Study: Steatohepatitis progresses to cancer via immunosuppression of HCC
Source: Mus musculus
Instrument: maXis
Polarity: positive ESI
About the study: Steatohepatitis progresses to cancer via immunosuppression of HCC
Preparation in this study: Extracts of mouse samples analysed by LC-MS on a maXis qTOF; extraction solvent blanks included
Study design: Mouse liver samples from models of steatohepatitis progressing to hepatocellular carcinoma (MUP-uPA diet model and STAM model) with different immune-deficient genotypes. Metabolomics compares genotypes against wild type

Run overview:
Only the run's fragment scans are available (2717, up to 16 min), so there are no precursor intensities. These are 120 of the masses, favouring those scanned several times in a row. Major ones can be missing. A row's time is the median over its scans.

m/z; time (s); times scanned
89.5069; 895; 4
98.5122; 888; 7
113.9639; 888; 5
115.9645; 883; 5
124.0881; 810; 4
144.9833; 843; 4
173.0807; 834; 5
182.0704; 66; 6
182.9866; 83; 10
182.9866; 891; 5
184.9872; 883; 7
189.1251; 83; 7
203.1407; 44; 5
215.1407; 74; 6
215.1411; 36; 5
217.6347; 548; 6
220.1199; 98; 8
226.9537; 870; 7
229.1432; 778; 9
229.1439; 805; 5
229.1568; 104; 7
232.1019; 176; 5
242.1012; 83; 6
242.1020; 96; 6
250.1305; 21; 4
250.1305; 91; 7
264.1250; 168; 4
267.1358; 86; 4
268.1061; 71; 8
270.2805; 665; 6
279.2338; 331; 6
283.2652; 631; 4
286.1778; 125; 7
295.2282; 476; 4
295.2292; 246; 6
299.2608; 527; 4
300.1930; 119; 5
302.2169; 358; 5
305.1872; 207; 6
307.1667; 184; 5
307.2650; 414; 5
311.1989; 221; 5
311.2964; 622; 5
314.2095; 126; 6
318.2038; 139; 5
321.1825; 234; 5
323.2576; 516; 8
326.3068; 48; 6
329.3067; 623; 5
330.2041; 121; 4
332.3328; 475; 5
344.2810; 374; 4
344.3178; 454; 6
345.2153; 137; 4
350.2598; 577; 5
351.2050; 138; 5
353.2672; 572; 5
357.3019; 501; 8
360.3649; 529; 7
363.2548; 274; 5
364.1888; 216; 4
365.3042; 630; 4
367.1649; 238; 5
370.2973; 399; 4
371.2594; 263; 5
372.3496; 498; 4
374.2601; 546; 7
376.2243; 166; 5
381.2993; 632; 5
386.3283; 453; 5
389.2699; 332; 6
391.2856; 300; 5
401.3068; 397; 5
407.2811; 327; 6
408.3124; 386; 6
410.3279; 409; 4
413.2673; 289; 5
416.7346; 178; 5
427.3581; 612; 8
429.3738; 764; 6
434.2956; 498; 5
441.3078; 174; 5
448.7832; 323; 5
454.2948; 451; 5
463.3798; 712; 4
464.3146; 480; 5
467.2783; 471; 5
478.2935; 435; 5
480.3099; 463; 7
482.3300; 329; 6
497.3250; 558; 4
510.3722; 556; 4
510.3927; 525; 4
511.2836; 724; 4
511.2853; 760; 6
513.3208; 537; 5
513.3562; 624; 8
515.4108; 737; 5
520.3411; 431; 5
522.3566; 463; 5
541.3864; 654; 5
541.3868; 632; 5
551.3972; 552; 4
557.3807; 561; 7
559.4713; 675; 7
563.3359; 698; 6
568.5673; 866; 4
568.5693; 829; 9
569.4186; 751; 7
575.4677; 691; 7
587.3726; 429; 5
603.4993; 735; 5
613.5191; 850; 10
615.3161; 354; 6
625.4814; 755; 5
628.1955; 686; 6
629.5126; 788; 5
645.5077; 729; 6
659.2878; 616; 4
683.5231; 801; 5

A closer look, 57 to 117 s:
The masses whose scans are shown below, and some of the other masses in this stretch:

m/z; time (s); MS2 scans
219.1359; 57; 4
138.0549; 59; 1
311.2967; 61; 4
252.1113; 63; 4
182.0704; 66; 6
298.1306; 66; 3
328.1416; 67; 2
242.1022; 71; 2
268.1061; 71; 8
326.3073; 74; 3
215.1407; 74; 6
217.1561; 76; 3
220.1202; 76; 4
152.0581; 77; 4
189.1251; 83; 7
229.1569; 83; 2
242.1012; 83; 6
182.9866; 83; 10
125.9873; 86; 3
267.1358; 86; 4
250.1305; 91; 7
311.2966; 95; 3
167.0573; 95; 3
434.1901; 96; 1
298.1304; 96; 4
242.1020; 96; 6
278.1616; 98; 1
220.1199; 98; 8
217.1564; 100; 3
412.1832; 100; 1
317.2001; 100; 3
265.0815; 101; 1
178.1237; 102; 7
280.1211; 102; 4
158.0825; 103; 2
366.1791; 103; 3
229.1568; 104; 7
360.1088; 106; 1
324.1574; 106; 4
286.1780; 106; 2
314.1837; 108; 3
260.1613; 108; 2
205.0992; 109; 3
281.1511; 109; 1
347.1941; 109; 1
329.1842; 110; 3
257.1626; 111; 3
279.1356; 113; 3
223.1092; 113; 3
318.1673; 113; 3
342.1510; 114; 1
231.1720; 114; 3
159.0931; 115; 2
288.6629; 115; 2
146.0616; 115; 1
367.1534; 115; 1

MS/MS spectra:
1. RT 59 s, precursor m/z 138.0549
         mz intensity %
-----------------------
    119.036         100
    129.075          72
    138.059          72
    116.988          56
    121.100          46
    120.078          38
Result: Best ion formula, uncertain: C7H8NO2+.

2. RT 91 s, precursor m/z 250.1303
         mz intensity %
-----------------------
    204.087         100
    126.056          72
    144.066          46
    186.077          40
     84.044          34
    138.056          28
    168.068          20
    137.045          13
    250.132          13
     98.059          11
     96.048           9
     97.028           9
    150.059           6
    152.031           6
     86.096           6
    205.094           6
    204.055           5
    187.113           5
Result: [M+H]+ of C10H19NO6; best candidate, uncertain: CCOC1OC(CO)C(O)C(O)C1NC(C)=O. (p = 0.59). Likely class: Organooxygen compounds.
Fragment ions: 84.044 C4H6NO+ | 86.096 C5H12N+ | 97.028 C5H5O2+ | 98.059 C5H8NO+ | 126.056 C6H8NO2+ | 137.045 C4H9O5+ | 138.056 C7H8NO2+ | 144.066 C6H10NO3+ | 168.068 C8H10NO3+ | 186.077 C8H12NO4+ | 204.087 C8H14NO5+ (loss of C2H6O) | 250.132 precursor
Candidates for C10H19NO6 [M+H]+, with the chance of each: CCOC1OC(CO)C(O)C(O)C1NC(C)=O, p=0.59 | none of these, p=0.41

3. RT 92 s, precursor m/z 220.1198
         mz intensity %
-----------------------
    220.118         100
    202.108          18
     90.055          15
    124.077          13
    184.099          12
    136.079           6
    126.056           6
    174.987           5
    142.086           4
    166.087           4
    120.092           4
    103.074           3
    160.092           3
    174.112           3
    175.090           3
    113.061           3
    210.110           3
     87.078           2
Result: [M+H]+ of C9H17NO5; best candidate, uncertain: pantothenic acid, CC(C)(CO)C(O)C(=O)NCCC(=O)O. (p = 0.58).
Fragment ions: 90.055 C3H8NO2+ | 113.061 C6H9O2+ | 124.077 C7H10NO+ | 126.056 C6H8NO2+ | 142.086 C7H12NO2+ (loss of C2H6O3) | 166.087 C9H12NO2+ (loss of 3 H2O) | 174.112 C8H16NO3+ (loss of CH2O2) | 184.099 C9H14NO3+ (loss of 2 H2O) | 202.108 C9H16NO4+ (loss of H2O) | 220.118 precursor
Candidates for C9H17NO5 [M+H]+, with the chance of each: pantothenic acid, CC(C)(CO)C(O)C(=O)NCCC(=O)O, p=0.58 | none of these, p=0.42

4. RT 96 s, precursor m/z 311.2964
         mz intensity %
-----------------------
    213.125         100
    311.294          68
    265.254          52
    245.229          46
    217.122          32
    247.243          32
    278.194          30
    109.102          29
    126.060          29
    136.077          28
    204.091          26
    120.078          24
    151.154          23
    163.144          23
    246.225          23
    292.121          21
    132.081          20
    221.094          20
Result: Best ion formula, uncertain: C20H39O2+.

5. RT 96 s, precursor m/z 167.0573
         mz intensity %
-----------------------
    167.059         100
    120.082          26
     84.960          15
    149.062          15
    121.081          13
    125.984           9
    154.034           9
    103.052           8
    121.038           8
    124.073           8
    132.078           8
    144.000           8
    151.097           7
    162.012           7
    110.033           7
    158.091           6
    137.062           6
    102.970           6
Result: Best ion formula, uncertain: C6H7N4O2+. The call may need more than this one scan.

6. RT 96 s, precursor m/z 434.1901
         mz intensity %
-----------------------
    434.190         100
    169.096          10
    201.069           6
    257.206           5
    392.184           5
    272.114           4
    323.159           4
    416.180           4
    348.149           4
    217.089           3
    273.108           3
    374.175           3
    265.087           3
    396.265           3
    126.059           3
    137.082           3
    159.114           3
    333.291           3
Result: Ion C17H32N5O4S2+, likely [M+H]+ of C17H31N5O4S2; structure open. This scan alone may not settle the call. (p = 0.81).
Fragment ions: 159.114 C7H15N2O2+ | 257.206 C14H29N2S+ | 323.159 C12H27N4O2S2+ | 348.149 C16H22N5O2S+ | 392.184 C15H30N5O3S2+ (loss of C2H2O) | 416.180 C17H30N5O3S2+ (loss of H2O) | 434.190 precursor

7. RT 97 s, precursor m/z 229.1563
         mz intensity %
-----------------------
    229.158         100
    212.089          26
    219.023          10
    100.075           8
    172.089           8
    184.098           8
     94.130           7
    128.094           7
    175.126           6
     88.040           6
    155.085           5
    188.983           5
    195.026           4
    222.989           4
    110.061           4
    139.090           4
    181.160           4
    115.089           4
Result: Best ion formula, uncertain: C11H21N2O3+. This scan alone may not settle the call.

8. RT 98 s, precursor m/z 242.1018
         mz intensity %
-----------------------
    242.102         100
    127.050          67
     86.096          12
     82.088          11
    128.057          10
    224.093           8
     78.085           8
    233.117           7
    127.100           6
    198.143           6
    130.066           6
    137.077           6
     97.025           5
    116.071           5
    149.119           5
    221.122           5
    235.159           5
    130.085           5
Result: Comes out with scan 3, and together they fit one molecule, C9H17NO5, as [M+H]+ there and [M+Na]+ here. Without that clue: Best ion formula, uncertain: C11H16NO5+. This scan alone may not settle the call.

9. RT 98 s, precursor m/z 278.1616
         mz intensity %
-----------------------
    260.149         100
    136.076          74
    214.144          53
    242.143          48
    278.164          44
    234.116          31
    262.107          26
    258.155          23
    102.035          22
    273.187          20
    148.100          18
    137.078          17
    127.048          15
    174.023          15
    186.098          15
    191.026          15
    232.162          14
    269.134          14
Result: Composition C12H24NO6+; not identified further. This scan alone may not settle the call.

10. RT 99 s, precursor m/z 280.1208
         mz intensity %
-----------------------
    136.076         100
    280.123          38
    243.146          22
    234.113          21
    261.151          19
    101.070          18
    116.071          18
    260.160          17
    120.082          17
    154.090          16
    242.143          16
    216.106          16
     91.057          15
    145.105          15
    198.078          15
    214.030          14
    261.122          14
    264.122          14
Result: Best ion formula, uncertain: C14H18NO5+. This scan alone may not settle the call.

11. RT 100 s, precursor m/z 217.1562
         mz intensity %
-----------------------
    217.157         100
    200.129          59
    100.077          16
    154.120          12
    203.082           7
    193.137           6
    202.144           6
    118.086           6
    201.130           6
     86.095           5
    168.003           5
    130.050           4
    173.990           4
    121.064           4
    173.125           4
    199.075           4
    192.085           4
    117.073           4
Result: Best ion formula, uncertain: C10H21N2O3+. (p = 0.57).
Fragment ions: 100.077 C5H10NO+ | 118.086 C5H12NO2+ (loss of C5H9NO) | 130.050 C5H8NO3+ (loss of C5H13N) | 200.129 C10H18NO3+ (loss of NH3) | 217.157 precursor

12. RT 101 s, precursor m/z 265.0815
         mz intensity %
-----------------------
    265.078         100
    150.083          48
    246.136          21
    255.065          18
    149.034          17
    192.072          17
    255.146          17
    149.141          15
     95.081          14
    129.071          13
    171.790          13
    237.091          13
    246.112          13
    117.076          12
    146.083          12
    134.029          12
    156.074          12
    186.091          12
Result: No formula scored well. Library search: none.

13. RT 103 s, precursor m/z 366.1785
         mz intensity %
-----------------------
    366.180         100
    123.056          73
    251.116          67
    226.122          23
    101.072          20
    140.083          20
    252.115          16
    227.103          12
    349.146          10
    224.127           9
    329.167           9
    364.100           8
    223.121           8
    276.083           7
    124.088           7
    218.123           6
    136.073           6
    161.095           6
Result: Low-mass fragments fit 101.072 C4H9N2O+. No formula scored well. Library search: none.

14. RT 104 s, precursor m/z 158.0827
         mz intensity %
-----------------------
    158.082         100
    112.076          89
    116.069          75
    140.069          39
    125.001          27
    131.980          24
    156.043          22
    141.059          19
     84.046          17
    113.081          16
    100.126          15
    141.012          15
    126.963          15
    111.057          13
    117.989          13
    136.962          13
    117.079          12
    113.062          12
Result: Tentatively N-acetylproline, CC(=O)N1CCCC1C(=O)O or a related isomer (C7H11NO3, [M+H]+).

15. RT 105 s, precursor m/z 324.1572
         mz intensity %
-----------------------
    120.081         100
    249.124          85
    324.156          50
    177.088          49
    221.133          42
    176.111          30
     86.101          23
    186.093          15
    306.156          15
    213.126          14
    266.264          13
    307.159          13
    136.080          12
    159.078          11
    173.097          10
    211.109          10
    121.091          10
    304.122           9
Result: Best ion formula, uncertain: C15H22N3O5+. (p = 0.58).
Fragment ions: 120.081 C8H10N+ | 159.078 C6H11N2O3+ | 173.097 C12H13O+ | 177.088 C6H13N2O4+ | 186.093 C12H12NO+ | 211.109 C10H15N2O3+ | 213.126 C10H17N2O3+ | 249.124 C13H17N2O3+ (loss of C2H5NO2) | 324.156 precursor
Candidates for C15H21N3O5 [M+H]+, with the chance of each: NC(Cc1ccccc1)C(=O)NC(CCO)C(=O)NCC(=O)O (in silico), p=0.08 | Phe-Thr-Gly, CC(O)C(NC(=O)C(N)Cc1ccccc1)C(=O)NCC(=O)O, p=0.07 | Thr-Phe-Gly, CC(O)C(N)C(=O)NC(Cc1ccccc1)C(=O)NCC(=O)O, p=0.03 | none of these, p=0.82

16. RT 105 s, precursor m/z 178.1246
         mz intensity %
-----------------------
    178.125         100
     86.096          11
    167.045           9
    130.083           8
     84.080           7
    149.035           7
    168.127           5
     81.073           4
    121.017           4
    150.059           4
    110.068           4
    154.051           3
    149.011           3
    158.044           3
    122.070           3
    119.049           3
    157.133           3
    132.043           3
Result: Best ion formula, uncertain: C11H16NO+. This scan alone may not settle the call.

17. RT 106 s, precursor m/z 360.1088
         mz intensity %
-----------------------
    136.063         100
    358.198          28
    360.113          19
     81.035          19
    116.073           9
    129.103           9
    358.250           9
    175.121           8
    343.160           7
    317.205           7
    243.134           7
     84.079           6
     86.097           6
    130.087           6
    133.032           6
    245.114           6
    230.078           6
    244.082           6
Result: Tentatively CCOP(=O)(O)OCC1OC(n2cnc3c(N)ncnc32)CC1O or a related isomer (C12H18N5O6P, [M+H]+). This scan alone may not settle the call. (p = 0.51).
Fragment ions: 81.035 C5H5O+ | 86.097 C5H12N+ | 129.103 C6H13N2O+ | 130.087 C6H12NO2+ | 175.121 C6H15N4O2+
Candidates for C12H18N5O6P [M+H]+, with the chance of each: CCOP(=O)(O)OCC1OC(n2cnc3c(N)ncnc32)CC1O, p=0.36 | none of these, p=0.64

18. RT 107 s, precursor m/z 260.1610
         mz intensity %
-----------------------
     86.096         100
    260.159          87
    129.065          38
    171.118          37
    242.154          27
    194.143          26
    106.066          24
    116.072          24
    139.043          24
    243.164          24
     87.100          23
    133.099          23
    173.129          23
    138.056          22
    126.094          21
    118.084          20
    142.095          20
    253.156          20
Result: Low-mass fragments fit 116.072 C5H10NO2+, 106.066 C7H8N+, 86.096 C5H12N+. Commonly read as 86.096 (leucine or isoleucine immonium), though other structures fit. No formula scored well. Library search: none.

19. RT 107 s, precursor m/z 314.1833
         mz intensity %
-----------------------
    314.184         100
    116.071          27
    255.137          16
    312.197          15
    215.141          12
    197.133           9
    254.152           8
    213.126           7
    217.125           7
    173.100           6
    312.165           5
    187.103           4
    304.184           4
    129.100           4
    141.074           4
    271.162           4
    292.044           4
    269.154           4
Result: Low-mass fragments fit 116.071 C5H10NO2+. No formula scored well. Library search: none.

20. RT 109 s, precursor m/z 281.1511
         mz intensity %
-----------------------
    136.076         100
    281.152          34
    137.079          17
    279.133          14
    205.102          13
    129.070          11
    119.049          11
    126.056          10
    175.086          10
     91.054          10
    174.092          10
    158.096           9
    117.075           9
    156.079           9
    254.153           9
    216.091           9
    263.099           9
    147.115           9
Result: Ion C14H21N2O4+, likely [M+H]+ of C14H20N2O4; structure open. This scan alone may not settle the call. (p = 0.89).
Fragment ions: 91.054 C7H7+ | 119.049 C8H7O+ | 126.056 C6H8NO2+ | 129.070 C10H9+ | 136.076 C8H10NO+ | 147.115 C6H15N2O2+ | 174.092 C11H12NO+ | 175.086 C10H11N2O+ | 281.152 precursor
Candidates for C14H20N2O4 [M+H]+, with the chance of each: Tyrosyl-Valine, CC(C)C(NC(=O)C(N)Cc1ccc(O)cc1)C(=O)O, p=0.26 | CCCC(NC(=O)C(N)Cc1ccc(O)cc1)C(=O)O (in silico), p=0.04 | none of these, p=0.70

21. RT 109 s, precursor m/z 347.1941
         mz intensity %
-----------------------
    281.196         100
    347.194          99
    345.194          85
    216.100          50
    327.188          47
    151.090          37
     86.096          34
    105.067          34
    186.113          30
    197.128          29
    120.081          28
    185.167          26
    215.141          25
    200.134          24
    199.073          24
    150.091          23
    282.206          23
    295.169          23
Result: Best ion formula, uncertain: C14H27N4O6+. This scan alone may not settle the call. (p = 0.79).
Fragment ions: 86.096 C5H12N+ | 105.067 C3H9N2O2+ | 120.081 C8H10N+ | 185.167 C10H21N2O+ | 186.113 C9H16NO3+ | 199.073 C8H11N2O4+ | 215.141 C10H19N2O3+ | 216.100 C8H14N3O4+ | 347.194 precursor
Candidates, with the chance of each: Ser-Gln-Leu, CC(C)CC(NC(=O)C(CCC(N)=O)NC(=O)C(N)CO)C(=O)O as [M+H]+, p=0.10 | Ser-Gln-Ile, CCC(C)C(NC(=O)C(CCC(N)=O)NC(=O)C(N)CO)C(=O)O as [M+H]+, p=0.04 | COC(=O)C=CC(=O)NCC(NC(=O)C(N)CC(C)C)C(=O)O as [M+NH4]+, p=0.03 | none of these, p=0.83

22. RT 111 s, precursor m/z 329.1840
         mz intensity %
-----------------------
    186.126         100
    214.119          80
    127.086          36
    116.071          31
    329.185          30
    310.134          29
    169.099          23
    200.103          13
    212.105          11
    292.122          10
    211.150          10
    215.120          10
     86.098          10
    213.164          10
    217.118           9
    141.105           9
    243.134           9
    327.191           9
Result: Ion C14H25N4O5+, likely [M+H]+ of C14H24N4O5; structure open. (p = 0.94).
Fragment ions: 86.098 C5H12N+ | 116.071 C5H10NO2+ | 127.086 C6H11N2O+ | 169.099 C8H13N2O2+ | 200.103 C8H14N3O3+ | 214.119 C9H16N3O3+ | 217.118 C9H17N2O4+ | 243.134 C11H19N2O4+ (loss of C3H6N2O) | 329.185 precursor
Candidates for C14H24N4O5 [M+H]+, with the chance of each: Asn-Val-Pro, CC(C)C(NC(=O)C(N)CC(N)=O)C(=O)N1CCCC1C(=O)O, p=0.43 | none of these, p=0.57

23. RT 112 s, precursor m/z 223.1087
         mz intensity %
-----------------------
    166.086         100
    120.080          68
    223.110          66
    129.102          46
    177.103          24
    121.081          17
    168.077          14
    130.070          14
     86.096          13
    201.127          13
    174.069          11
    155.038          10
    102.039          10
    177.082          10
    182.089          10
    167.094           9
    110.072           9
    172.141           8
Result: Tentatively Glycyl-phenylalanine, NCC(=O)NC(Cc1ccccc1)C(=O)O or a related isomer (C11H14N2O3, [M+H]+). (p = 0.58). Likely class: Carboxylic acids and derivatives.
Fragment ions: 86.096 C5H12N+ | 120.080 C8H10N+ | 166.086 C9H12NO2+ (loss of C2H3NO) | 177.103 C10H13N2O+ (loss of CH2O2) | 223.110 precursor

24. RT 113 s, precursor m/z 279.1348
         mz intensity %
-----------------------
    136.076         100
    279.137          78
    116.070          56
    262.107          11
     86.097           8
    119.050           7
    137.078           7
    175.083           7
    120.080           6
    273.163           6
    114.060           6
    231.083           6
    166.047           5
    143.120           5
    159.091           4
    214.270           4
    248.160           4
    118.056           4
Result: Tentatively tyrosyl-proline, NC(Cc1ccc(O)cc1)C(=O)N1CCCC1C(=O)O or a related isomer (C14H18N2O4, [M+H]+). (p = 0.65). Likely class: Carboxylic acids and derivatives.
Fragment ions: 86.097 C5H12N+ | 116.070 C5H10NO2+ | 119.050 C8H7O+ | 120.080 C8H10N+ | 136.076 C8H10NO+ | 143.120 C7H15N2O+ | 159.091 C10H11N2+ | 262.107 C14H16NO4+ (loss of NH3) | 279.137 precursor
Candidates for C14H18N2O4 [M+H]+, with the chance of each: tyrosyl-proline, NC(Cc1ccc(O)cc1)C(=O)N1CCCC1C(=O)O, p=0.22 | none of these, p=0.78

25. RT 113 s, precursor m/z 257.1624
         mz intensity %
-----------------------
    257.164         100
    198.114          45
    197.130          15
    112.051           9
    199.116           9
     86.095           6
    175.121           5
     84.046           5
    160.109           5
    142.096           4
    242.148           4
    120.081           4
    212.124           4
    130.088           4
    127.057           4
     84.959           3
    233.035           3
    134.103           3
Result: Ion C11H21N4O3+, likely [M+H]+ of C11H20N4O3; structure open. (p = 0.90). Likely class: Carboxylic acids and derivatives. This scan alone may not settle the call.
Fragment ions: 84.046 C4H6NO+ | 112.051 C4H6N3O+ | 120.081 C8H10N+ | 130.088 C6H12NO2+ | 160.109 C6H14N3O2+ (loss of C5H7NO) | 175.121 C6H15N4O2+ (loss of C5H6O) | 197.130 C10H17N2O2+ (loss of CH4N2O) | 198.114 C10H16NO3+ (loss of CH5N3) | 257.164 precursor
Candidates for C11H20N4O3 [M+H]+, with the chance of each: N=C(N)NCCCCC(=O)N1CCCC1C(=O)O (in silico), p=0.10 | none of these, p=0.90

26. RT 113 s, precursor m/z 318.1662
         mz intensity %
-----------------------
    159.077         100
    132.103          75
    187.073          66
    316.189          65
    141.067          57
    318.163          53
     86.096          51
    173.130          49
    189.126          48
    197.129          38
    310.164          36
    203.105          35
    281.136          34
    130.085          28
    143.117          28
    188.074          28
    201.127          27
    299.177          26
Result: Low-mass fragments fit 86.096 C5H12N+. Commonly read as 86.096 (leucine or isoleucine immonium), though other structures fit. No formula scored well. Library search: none.

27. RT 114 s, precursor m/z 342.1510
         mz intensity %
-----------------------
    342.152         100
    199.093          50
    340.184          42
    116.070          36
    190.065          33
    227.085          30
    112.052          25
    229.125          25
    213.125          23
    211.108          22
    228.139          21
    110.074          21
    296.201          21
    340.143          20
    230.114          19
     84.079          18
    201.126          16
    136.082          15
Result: Best ion formula, uncertain: C15H24N3O4S+. Another ion of the same compound would help confirm this. (p = 0.52).
Fragment ions: 112.052 C4H6N3O+ | 199.093 C9H15N2OS+ | 201.126 C9H17N2O3+ | 211.108 C10H15N2O3+ | 213.125 C10H17N2O3+ | 227.085 C10H15N2O2S+ | 230.114 C9H16N3O4+ | 342.152 precursor

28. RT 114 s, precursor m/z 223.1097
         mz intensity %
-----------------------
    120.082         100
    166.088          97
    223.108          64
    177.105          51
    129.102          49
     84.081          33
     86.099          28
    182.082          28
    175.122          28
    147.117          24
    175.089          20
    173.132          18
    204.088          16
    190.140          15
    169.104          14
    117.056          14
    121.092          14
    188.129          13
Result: [M+H]+ of C11H14N2O3; probably Glycyl-phenylalanine, NCC(=O)NC(Cc1ccccc1)C(=O)O or a near isomer. (p = 0.89). Likely class: Carboxylic acids and derivatives.
Fragment ions: 84.081 C5H10N+ | 117.056 C5H9O3+ | 120.082 C8H10N+ | 166.088 C9H12NO2+ (loss of C2H3NO) | 177.105 C10H13N2O+ (loss of CH2O2) | 182.082 C9H12NO3+ (loss of C2H3N) | 223.108 precursor

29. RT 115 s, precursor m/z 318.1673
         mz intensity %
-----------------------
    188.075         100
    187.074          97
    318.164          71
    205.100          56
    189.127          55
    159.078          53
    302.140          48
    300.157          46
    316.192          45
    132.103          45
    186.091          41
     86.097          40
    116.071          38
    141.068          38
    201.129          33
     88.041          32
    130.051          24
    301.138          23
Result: Losses from the precursor: H2O to 300.157, C5H7NO3 to 189.127. Low-mass fragments fit 116.071 C5H10NO2+, 88.041 C3H6NO2+, 86.097 C5H12N+. Commonly read as 86.097 (leucine or isoleucine immonium), though other structures fit. No formula scored well. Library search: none.

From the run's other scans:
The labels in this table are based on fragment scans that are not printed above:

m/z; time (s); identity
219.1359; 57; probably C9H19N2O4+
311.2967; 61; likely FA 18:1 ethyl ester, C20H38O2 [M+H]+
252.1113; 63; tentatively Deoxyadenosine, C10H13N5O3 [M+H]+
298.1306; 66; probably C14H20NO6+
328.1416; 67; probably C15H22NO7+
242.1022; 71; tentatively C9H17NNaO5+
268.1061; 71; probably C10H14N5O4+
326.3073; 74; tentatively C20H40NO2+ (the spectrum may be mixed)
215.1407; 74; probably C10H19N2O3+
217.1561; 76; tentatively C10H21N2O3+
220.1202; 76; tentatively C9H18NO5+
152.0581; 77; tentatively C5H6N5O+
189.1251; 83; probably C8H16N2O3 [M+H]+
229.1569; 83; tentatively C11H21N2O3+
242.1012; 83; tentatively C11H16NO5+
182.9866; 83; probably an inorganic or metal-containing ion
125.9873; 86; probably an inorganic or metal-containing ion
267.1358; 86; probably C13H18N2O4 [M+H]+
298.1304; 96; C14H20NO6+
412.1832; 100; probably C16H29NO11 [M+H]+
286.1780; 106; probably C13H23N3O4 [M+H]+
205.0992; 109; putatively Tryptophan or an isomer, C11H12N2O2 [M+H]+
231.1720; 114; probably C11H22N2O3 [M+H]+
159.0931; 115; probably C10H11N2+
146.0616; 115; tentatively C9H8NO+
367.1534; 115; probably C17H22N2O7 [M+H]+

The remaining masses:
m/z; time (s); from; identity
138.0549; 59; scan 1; tentatively C7H8NO2+
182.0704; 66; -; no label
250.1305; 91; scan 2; tentatively CCOC1OC(CO)C(O)C(O)C1NC(C)=O, C10H19NO6 [M+H]+
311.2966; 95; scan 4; tentatively C20H39O2+
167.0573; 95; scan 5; tentatively C6H7N4O2+
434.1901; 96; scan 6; probably C17H31N5O4S2 [M+H]+
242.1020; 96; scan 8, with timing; tentatively C11H16NO5+, though it may just be [M+Na]+ of the molecule that gives 220.1199 (tentatively pantothenic acid)
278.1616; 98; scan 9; probably C12H24NO6+
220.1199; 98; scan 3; tentatively pantothenic acid, C9H17NO5 [M+H]+
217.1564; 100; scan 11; tentatively C10H21N2O3+
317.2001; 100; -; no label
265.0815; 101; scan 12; no label
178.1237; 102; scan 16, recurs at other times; tentatively C11H16NO+ (perhaps background, or a peak's tail)
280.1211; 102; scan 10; tentatively C14H18NO5+
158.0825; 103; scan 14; tentatively N-acetylproline or an isomer, C7H11NO3 [M+H]+
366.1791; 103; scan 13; no label
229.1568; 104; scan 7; tentatively C11H21N2O3+
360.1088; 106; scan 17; tentatively CCOP(=O)(O)OCC1OC(n2cnc3c(N)ncnc32)CC1O or an isomer, C12H18N5O6P [M+H]+
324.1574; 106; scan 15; tentatively C15H22N3O5+
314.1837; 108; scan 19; no label
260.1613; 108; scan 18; no label
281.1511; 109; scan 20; probably C14H20N2O4 [M+H]+
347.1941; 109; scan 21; tentatively C14H27N4O6+
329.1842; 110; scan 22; probably C14H24N4O5 [M+H]+
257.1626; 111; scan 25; probably C11H20N4O3 [M+H]+
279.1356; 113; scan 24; tentatively tyrosyl-proline or an isomer, C14H18N2O4 [M+H]+
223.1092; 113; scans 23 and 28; likely Glycyl-phenylalanine or an isomer, C11H14N2O3 [M+H]+
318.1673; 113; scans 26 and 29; no label
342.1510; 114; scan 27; tentatively C15H24N3O4S+
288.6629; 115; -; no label